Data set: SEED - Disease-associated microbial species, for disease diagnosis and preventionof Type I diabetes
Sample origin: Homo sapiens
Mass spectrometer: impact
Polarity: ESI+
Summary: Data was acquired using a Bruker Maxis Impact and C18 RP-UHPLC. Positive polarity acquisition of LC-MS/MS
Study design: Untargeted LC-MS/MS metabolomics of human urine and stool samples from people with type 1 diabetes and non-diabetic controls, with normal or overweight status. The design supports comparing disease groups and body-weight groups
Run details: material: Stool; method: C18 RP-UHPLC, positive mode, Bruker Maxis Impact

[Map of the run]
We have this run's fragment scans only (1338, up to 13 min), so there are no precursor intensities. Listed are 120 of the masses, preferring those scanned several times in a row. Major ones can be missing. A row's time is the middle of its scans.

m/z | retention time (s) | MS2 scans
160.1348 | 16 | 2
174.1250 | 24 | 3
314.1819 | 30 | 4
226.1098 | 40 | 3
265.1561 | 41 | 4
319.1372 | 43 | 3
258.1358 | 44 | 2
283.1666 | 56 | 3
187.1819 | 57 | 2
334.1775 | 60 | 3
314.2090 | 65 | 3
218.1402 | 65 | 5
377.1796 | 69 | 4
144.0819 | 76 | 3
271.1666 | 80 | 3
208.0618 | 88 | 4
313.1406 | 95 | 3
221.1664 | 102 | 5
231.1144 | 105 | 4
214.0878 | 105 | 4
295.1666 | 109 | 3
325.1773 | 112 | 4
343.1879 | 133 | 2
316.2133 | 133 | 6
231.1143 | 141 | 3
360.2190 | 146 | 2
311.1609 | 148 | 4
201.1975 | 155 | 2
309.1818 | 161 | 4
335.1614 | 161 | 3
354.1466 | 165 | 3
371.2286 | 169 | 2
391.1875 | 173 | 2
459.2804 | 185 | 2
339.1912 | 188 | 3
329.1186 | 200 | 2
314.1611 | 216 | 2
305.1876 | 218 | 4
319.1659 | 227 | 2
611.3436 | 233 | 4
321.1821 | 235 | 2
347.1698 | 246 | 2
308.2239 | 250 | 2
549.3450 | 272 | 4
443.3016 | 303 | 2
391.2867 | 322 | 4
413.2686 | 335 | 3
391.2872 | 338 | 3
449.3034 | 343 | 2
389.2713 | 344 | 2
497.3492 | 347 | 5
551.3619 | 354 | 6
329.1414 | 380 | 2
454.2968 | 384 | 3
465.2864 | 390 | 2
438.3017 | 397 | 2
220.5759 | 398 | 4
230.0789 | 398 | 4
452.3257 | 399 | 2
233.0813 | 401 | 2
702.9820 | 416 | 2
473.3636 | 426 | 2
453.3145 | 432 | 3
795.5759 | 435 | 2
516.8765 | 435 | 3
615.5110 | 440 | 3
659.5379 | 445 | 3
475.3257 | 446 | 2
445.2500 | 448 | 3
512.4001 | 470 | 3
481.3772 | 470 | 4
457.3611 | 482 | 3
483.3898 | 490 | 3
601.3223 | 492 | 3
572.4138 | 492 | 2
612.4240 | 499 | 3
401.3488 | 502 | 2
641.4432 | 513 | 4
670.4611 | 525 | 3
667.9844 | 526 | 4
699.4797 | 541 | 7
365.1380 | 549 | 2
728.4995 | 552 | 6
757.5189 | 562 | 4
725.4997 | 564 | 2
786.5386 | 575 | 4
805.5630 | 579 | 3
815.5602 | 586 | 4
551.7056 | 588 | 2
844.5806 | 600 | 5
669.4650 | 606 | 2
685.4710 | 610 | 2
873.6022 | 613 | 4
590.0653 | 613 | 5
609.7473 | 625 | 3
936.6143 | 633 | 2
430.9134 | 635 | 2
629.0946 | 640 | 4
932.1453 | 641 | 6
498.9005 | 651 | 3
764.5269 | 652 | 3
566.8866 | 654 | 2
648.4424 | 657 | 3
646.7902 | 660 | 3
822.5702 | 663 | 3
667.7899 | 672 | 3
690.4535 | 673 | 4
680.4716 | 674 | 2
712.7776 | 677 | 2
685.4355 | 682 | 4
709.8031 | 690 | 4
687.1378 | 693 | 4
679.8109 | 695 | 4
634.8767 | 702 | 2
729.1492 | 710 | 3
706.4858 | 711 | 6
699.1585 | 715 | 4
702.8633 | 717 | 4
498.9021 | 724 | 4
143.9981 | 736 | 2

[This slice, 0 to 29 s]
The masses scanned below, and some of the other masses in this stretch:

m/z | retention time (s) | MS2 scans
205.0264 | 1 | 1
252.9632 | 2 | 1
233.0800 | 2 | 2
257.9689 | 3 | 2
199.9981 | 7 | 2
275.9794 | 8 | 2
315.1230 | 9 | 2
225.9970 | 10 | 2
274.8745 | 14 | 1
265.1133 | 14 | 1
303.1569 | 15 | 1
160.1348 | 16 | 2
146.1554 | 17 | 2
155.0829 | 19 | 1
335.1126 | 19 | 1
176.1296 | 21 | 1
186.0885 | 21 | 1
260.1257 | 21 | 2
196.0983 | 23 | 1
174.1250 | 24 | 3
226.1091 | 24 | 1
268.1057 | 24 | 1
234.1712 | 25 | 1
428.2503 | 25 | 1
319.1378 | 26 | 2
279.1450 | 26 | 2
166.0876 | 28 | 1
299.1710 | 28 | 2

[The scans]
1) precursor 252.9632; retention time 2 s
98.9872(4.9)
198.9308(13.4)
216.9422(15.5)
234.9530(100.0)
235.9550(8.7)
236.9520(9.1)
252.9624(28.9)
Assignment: Likely inorganic or metal-containing ion. Confidence 0.80.

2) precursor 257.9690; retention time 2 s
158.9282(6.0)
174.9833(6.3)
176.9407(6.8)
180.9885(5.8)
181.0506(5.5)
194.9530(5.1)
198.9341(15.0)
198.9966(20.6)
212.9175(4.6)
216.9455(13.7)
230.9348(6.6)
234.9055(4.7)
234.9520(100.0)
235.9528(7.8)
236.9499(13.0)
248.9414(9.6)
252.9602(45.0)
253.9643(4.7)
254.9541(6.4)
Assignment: Likely inorganic or metal-containing ion. Confidence 0.80.

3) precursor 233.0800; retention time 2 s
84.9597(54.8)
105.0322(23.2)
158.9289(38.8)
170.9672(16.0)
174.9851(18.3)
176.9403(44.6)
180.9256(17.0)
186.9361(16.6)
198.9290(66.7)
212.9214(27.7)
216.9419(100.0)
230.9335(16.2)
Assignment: Likely inorganic or metal-containing ion. A better scan would help confirm this. Confidence 0.76.

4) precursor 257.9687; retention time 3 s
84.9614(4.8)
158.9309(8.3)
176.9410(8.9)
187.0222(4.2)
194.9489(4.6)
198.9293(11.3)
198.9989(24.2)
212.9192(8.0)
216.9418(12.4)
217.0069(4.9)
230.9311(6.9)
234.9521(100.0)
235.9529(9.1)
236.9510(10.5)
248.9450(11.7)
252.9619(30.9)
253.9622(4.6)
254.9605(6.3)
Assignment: Likely inorganic or metal-containing ion. Confidence 0.80.

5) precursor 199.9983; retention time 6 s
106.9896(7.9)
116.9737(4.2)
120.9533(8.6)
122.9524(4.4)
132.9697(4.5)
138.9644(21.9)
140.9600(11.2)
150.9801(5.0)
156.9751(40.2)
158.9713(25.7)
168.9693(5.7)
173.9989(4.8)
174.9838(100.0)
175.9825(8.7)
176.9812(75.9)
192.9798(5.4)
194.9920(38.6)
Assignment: Likely inorganic or metal-containing ion. Confidence 0.80.

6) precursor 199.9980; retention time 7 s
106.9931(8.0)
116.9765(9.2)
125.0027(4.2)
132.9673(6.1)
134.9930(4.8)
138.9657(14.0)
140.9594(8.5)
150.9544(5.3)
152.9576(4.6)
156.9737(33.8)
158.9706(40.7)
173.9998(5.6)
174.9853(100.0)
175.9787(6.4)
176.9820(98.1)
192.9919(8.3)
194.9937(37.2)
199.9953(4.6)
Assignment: Likely inorganic or metal-containing ion. Confidence 0.80.

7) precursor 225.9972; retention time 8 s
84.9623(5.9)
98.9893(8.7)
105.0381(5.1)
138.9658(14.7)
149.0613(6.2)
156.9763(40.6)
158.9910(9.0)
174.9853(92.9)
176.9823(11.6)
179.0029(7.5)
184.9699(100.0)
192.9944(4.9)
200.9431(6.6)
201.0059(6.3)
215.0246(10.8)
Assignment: Likely inorganic or metal-containing ion. Confidence 0.80.

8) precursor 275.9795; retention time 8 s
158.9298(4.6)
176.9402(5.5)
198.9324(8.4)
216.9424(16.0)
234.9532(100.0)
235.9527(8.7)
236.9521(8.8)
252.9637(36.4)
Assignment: Likely inorganic or metal-containing ion. Confidence 0.80.

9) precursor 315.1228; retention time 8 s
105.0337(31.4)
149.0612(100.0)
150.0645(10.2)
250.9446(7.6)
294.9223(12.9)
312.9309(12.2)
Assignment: [M+H]+ of C18H18O5; best candidate, uncertain: Diethylene glycol dibenzoate, O=C(OCCOCCOC(=O)c1ccccc1)c1ccccc1. A better scan would help confirm this. Confidence 0.61.
Structure candidates for C18H18O5 [M+H]+, most likely first: 0.61 Diethylene glycol dibenzoate, O=C(OCCOCCOC(=O)c1ccccc1)c1ccccc1 | 0.39 not listed
Peaks: 149.0612 = C9H9O2+ | 105.0337 = C7H5O+

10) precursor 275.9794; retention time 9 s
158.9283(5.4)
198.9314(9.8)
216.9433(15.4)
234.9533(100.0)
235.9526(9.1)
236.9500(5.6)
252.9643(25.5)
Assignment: Likely inorganic or metal-containing ion. Confidence 0.80.

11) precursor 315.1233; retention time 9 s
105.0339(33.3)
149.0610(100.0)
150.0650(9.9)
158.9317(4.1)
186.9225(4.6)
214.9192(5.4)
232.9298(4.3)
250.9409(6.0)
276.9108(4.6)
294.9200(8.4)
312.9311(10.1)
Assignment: [M+H]+ of C18H18O5; best candidate, uncertain: Diethylene glycol dibenzoate, O=C(OCCOCCOC(=O)c1ccccc1)c1ccccc1. A better scan would help confirm this. Confidence 0.64.
Structure candidates for C18H18O5 [M+H]+, most likely first: 0.64 Diethylene glycol dibenzoate, O=C(OCCOCCOC(=O)c1ccccc1)c1ccccc1 | 0.36 not listed
Peaks: 149.0610 = C9H9O2+ | 105.0339 = C7H5O+

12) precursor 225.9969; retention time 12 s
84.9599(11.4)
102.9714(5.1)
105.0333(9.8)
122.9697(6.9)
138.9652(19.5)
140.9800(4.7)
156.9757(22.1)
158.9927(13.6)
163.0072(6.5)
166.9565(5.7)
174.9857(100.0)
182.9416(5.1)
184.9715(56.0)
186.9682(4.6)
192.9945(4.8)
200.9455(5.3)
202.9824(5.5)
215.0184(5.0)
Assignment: Likely inorganic or metal-containing ion. Confidence 0.80.

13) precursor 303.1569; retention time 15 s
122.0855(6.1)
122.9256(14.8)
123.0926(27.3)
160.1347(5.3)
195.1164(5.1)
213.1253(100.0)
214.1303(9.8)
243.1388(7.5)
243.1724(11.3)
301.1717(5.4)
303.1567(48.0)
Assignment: Ion formula probably C13H23N2O6+. Confidence 0.73.
Structure candidates for C13H22N2O6 [M+H]+, most likely first: 0.16 Palythinol, COC1=C(NC(C)CO)CC(O)(CO)CC1=NCC(=O)O | 0.06 COC1=C(NCCO)CC(O)(CO)CC1=[N+](C)CC(=O)[O-] | 0.78 not listed
Peaks: 303.1567 = precursor | 213.1253 = C10H17N2O3+ | 160.1347 = C8H18NO2+ | 123.0926 = C7H11N2+

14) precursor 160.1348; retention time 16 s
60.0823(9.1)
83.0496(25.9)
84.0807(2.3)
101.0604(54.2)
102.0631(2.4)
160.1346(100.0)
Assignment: The ion is C8H18NO2+. Confidence 1.00.
Peaks: 160.1346 = precursor | 101.0604 = C5H9O2+ | 84.0807 = C5H10N+ | 83.0496 = C5H7O+ | 60.0823 = C3H10N+

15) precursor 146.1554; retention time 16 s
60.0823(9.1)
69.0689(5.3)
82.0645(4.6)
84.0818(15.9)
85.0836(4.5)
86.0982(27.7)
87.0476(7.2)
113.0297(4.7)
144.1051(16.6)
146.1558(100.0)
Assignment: The ion is C8H20NO+. Confidence 0.99.
Peaks: 146.1558 = precursor | 86.0982 = C5H12N+ | 84.0818 = C5H10N+ | 60.0823 = C3H10N+

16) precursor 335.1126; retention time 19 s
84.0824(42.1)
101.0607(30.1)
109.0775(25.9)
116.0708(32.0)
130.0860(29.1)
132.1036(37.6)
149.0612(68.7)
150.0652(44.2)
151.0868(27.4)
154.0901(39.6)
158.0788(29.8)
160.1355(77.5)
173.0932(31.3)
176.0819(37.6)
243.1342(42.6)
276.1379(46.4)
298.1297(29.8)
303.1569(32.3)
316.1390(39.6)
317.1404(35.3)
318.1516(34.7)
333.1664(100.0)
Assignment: Fragments with one fitting formula: 160.1355 C8H18NO2+, 132.1036 C6H14NO2+, 116.0708 C5H10NO2+, 109.0775 C6H9N2+, 84.0824 C5H10N+. Possible markers: 84.0824 (lysine or pipecolate immonium).

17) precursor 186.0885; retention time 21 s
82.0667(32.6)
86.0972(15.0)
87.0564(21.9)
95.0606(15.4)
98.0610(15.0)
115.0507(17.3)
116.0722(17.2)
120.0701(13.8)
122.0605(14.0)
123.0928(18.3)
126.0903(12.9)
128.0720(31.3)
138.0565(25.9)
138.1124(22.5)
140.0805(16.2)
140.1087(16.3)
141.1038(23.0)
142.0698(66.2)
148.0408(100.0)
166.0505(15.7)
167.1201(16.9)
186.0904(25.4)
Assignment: Ion formula probably C7H12N3O3+. This spectrum alone may not be enough to confirm it. Much of the strong signal is not assigned to this ion.

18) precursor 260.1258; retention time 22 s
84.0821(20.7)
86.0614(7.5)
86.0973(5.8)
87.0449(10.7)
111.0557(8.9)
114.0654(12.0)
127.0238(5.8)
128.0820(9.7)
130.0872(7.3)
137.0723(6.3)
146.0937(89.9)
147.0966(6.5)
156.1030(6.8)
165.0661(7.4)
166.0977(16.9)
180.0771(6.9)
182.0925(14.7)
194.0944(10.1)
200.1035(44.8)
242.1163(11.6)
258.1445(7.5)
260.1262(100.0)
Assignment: The ion is C10H18N3O5+. Confidence 0.98.
Peaks: 260.1262 = precursor | 242.1163 = C10H16N3O4+ | 200.1035 = C8H14N3O3+ | 194.0944 = C9H12N3O2+ | 182.0925 = C8H12N3O2+ | 180.0771 = C8H10N3O2+ | 166.0977 = C8H12N3O+ | 165.0661 = C8H9N2O2+ | 156.1030 = C8H14NO2+ | 146.0937 = C5H12N3O2+ | 137.0723 = C7H9N2O+ | 130.0872 = C6H12NO2+ | 128.0820 = C5H10N3O+ | 111.0557 = C5H7N2O+ | 87.0449 = C4H7O2+ | 86.0973 = C5H12N+ | 86.0614 = C4H8NO+ | 84.0821 = C5H10N+

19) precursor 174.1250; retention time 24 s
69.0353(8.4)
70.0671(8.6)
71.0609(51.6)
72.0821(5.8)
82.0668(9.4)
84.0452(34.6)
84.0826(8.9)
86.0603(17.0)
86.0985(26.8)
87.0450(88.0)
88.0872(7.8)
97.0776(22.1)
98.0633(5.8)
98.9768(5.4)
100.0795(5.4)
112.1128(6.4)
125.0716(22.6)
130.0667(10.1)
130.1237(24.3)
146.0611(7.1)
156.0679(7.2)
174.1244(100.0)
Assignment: C7H16N3O2+; most likely C7H15N3O2 as [M+H]+. No structure assigned. Confidence 0.82.
Structure candidates for C7H15N3O2 [M+H]+, most likely first: 0.14 CN=C(NC)NCCCC(=O)O (in silico) | 0.13 4-[[amino(dimethylamino)methylidene]amino]butanoic acid, CN(C)C(N)=NCCCC(=O)O | 0.73 not listed
Peaks: 174.1244 = precursor | 125.0716 = C6H9N2O+ | 97.0776 = C5H9N2+ | 88.0872 = C3H10N3+ | 87.0450 = C4H7O2+ | 86.0603 = C4H8NO+ | 84.0826 = C5H10N+ | 84.0452 = C4H6NO+ | 82.0668 = C5H8N+ | 72.0821 = C4H10N+ | 71.0609 = C3H7N2+

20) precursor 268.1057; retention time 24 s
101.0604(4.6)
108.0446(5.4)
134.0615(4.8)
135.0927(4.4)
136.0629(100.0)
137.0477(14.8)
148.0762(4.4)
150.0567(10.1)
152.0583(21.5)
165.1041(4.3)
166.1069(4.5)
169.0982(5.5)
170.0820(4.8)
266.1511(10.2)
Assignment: [M+H]+ of C10H13N5O4; best candidate, uncertain: Adenosine, Nc1ncnc2c1ncn2C1OC(CO)C(O)C1O. Confidence 0.52.
Structure candidates for C10H13N5O4 [M+H]+, most likely first: 0.52 Adenosine, Nc1ncnc2c1ncn2C1OC(CO)C(O)C1O | 0.48 not listed
Peaks: 170.0820 = C8H12NO3+ | 169.0982 = C8H13N2O2+ | 165.1041 = C9H13N2O+ | 152.0583 = C5H6N5O+ | 150.0567 = C8H8NO2+ | 137.0477 = C5H5N4O+ | 136.0629 = C5H6N5+ | 135.0927 = C8H11N2+ | 134.0615 = C8H8NO+ | 108.0446 = C6H6NO+ | 101.0604 = C5H9O2+

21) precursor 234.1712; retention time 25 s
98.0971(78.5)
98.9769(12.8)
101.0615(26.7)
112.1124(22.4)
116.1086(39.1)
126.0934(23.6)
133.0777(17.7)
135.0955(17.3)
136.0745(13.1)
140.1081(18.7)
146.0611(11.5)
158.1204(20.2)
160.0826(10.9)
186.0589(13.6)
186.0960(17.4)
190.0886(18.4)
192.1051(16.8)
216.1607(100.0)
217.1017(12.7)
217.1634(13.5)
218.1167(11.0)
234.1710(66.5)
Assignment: C11H24NO4+; most likely C11H23NO4 as [M+H]+. No structure assigned. Confidence 0.76.
Peaks: 234.1710 = precursor | 216.1607 = C11H22NO3+ | 140.1081 = C8H14NO+ | 126.0934 = C7H12NO+ | 116.1086 = C6H14NO+ | 112.1124 = C7H14N+ | 101.0615 = C5H9O2+ | 98.0971 = C6H12N+

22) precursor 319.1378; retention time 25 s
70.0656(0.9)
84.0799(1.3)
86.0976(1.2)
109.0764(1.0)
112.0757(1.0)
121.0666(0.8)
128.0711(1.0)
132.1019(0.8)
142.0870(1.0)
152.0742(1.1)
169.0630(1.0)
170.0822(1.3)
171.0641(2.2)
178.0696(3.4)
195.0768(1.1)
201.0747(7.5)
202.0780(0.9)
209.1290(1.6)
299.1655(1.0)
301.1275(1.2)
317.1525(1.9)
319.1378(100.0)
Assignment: Mass differences fit H2O to 301.1275. Fragments with one fitting formula: 121.0666 C8H9O+, 109.0764 C6H9N2+, 86.0976 C5H12N+, 70.0656 C4H8N+.

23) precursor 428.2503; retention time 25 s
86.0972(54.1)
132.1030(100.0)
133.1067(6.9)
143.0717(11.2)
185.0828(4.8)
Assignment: Formula candidates: C22H38NO5S+ 0.65. Top candidate: [M+H]+ of C22H37NO5S. Assuming C22H38NO5S+: peaks explained: 185.0828 C9H13O4+, 143.0717 C7H11O3+, 132.1030 C6H14NO2+, 86.0972 C5H12N+.

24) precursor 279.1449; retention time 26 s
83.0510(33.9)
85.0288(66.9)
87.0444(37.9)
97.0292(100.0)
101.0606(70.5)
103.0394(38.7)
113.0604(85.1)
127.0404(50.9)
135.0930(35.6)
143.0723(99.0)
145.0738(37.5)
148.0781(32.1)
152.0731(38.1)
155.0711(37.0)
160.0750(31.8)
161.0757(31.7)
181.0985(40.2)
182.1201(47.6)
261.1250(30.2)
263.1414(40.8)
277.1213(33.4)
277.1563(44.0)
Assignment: Fragments with one fitting formula: 103.0394 C4H7O3+, 87.0444 C4H7O2+, 85.0288 C4H5O2+, 83.0510 C5H7O+.

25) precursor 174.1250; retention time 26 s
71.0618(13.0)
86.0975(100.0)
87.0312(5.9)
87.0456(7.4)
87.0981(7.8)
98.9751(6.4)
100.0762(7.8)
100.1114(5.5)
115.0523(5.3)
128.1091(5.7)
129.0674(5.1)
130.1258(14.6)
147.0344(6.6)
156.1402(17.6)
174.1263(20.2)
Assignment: C7H16N3O2+; most likely C7H15N3O2 as [M+H]+. No structure assigned. Confidence 0.71.
Peaks: 174.1263 = precursor | 129.0674 = C5H9N2O2+ | 115.0523 = C4H7N2O2+ | 100.0762 = C5H10NO+ | 87.0456 = C4H7O2+ | 86.0975 = C5H12N+ | 71.0618 = C3H7N2+

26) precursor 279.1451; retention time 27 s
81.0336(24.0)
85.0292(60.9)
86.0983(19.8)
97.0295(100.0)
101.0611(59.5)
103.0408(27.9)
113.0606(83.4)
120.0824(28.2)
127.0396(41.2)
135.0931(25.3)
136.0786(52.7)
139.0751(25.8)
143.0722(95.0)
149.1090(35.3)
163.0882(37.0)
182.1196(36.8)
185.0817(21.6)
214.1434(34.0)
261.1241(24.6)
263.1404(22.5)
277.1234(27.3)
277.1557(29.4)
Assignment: Fragments with one fitting formula: 143.0722 C7H11O3+, 120.0824 C8H10N+, 101.0611 C5H9O2+, 86.0983 C5H12N+, 85.0292 C4H5O2+. Possible markers: 120.0824 (phenylalanine immonium), 86.0983 (leucine or isoleucine immonium).

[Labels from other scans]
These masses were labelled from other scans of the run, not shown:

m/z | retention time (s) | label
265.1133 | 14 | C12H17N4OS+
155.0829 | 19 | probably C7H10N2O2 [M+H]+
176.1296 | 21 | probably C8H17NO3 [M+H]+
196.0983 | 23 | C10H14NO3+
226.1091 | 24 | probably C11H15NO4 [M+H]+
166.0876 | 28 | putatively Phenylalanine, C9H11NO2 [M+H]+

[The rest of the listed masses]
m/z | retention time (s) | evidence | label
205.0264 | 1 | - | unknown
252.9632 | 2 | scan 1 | probably an inorganic or metal-containing ion
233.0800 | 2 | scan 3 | probably an inorganic or metal-containing ion
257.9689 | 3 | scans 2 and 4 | probably an inorganic or metal-containing ion
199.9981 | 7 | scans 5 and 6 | probably an inorganic or metal-containing ion
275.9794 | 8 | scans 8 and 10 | probably an inorganic or metal-containing ion
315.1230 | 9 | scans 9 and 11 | tentatively Diethylene glycol dibenzoate, C18H18O5 [M+H]+, usually a lab contaminant
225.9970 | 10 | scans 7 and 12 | probably an inorganic or metal-containing ion
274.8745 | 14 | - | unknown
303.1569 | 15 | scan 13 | tentatively C13H23N2O6+
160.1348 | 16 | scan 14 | C8H18NO2+
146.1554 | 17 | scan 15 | C8H20NO+
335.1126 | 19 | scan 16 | unknown
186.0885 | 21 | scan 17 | tentatively C7H12N3O3+ (the spectrum may be mixed)
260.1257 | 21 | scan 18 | C10H18N3O5+
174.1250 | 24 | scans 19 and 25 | probably C7H15N3O2 [M+H]+
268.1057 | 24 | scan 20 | tentatively Adenosine, C10H13N5O4 [M+H]+
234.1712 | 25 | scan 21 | probably C11H23NO4 [M+H]+
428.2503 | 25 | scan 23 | unknown
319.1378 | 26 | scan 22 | unknown
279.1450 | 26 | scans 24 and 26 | unknown
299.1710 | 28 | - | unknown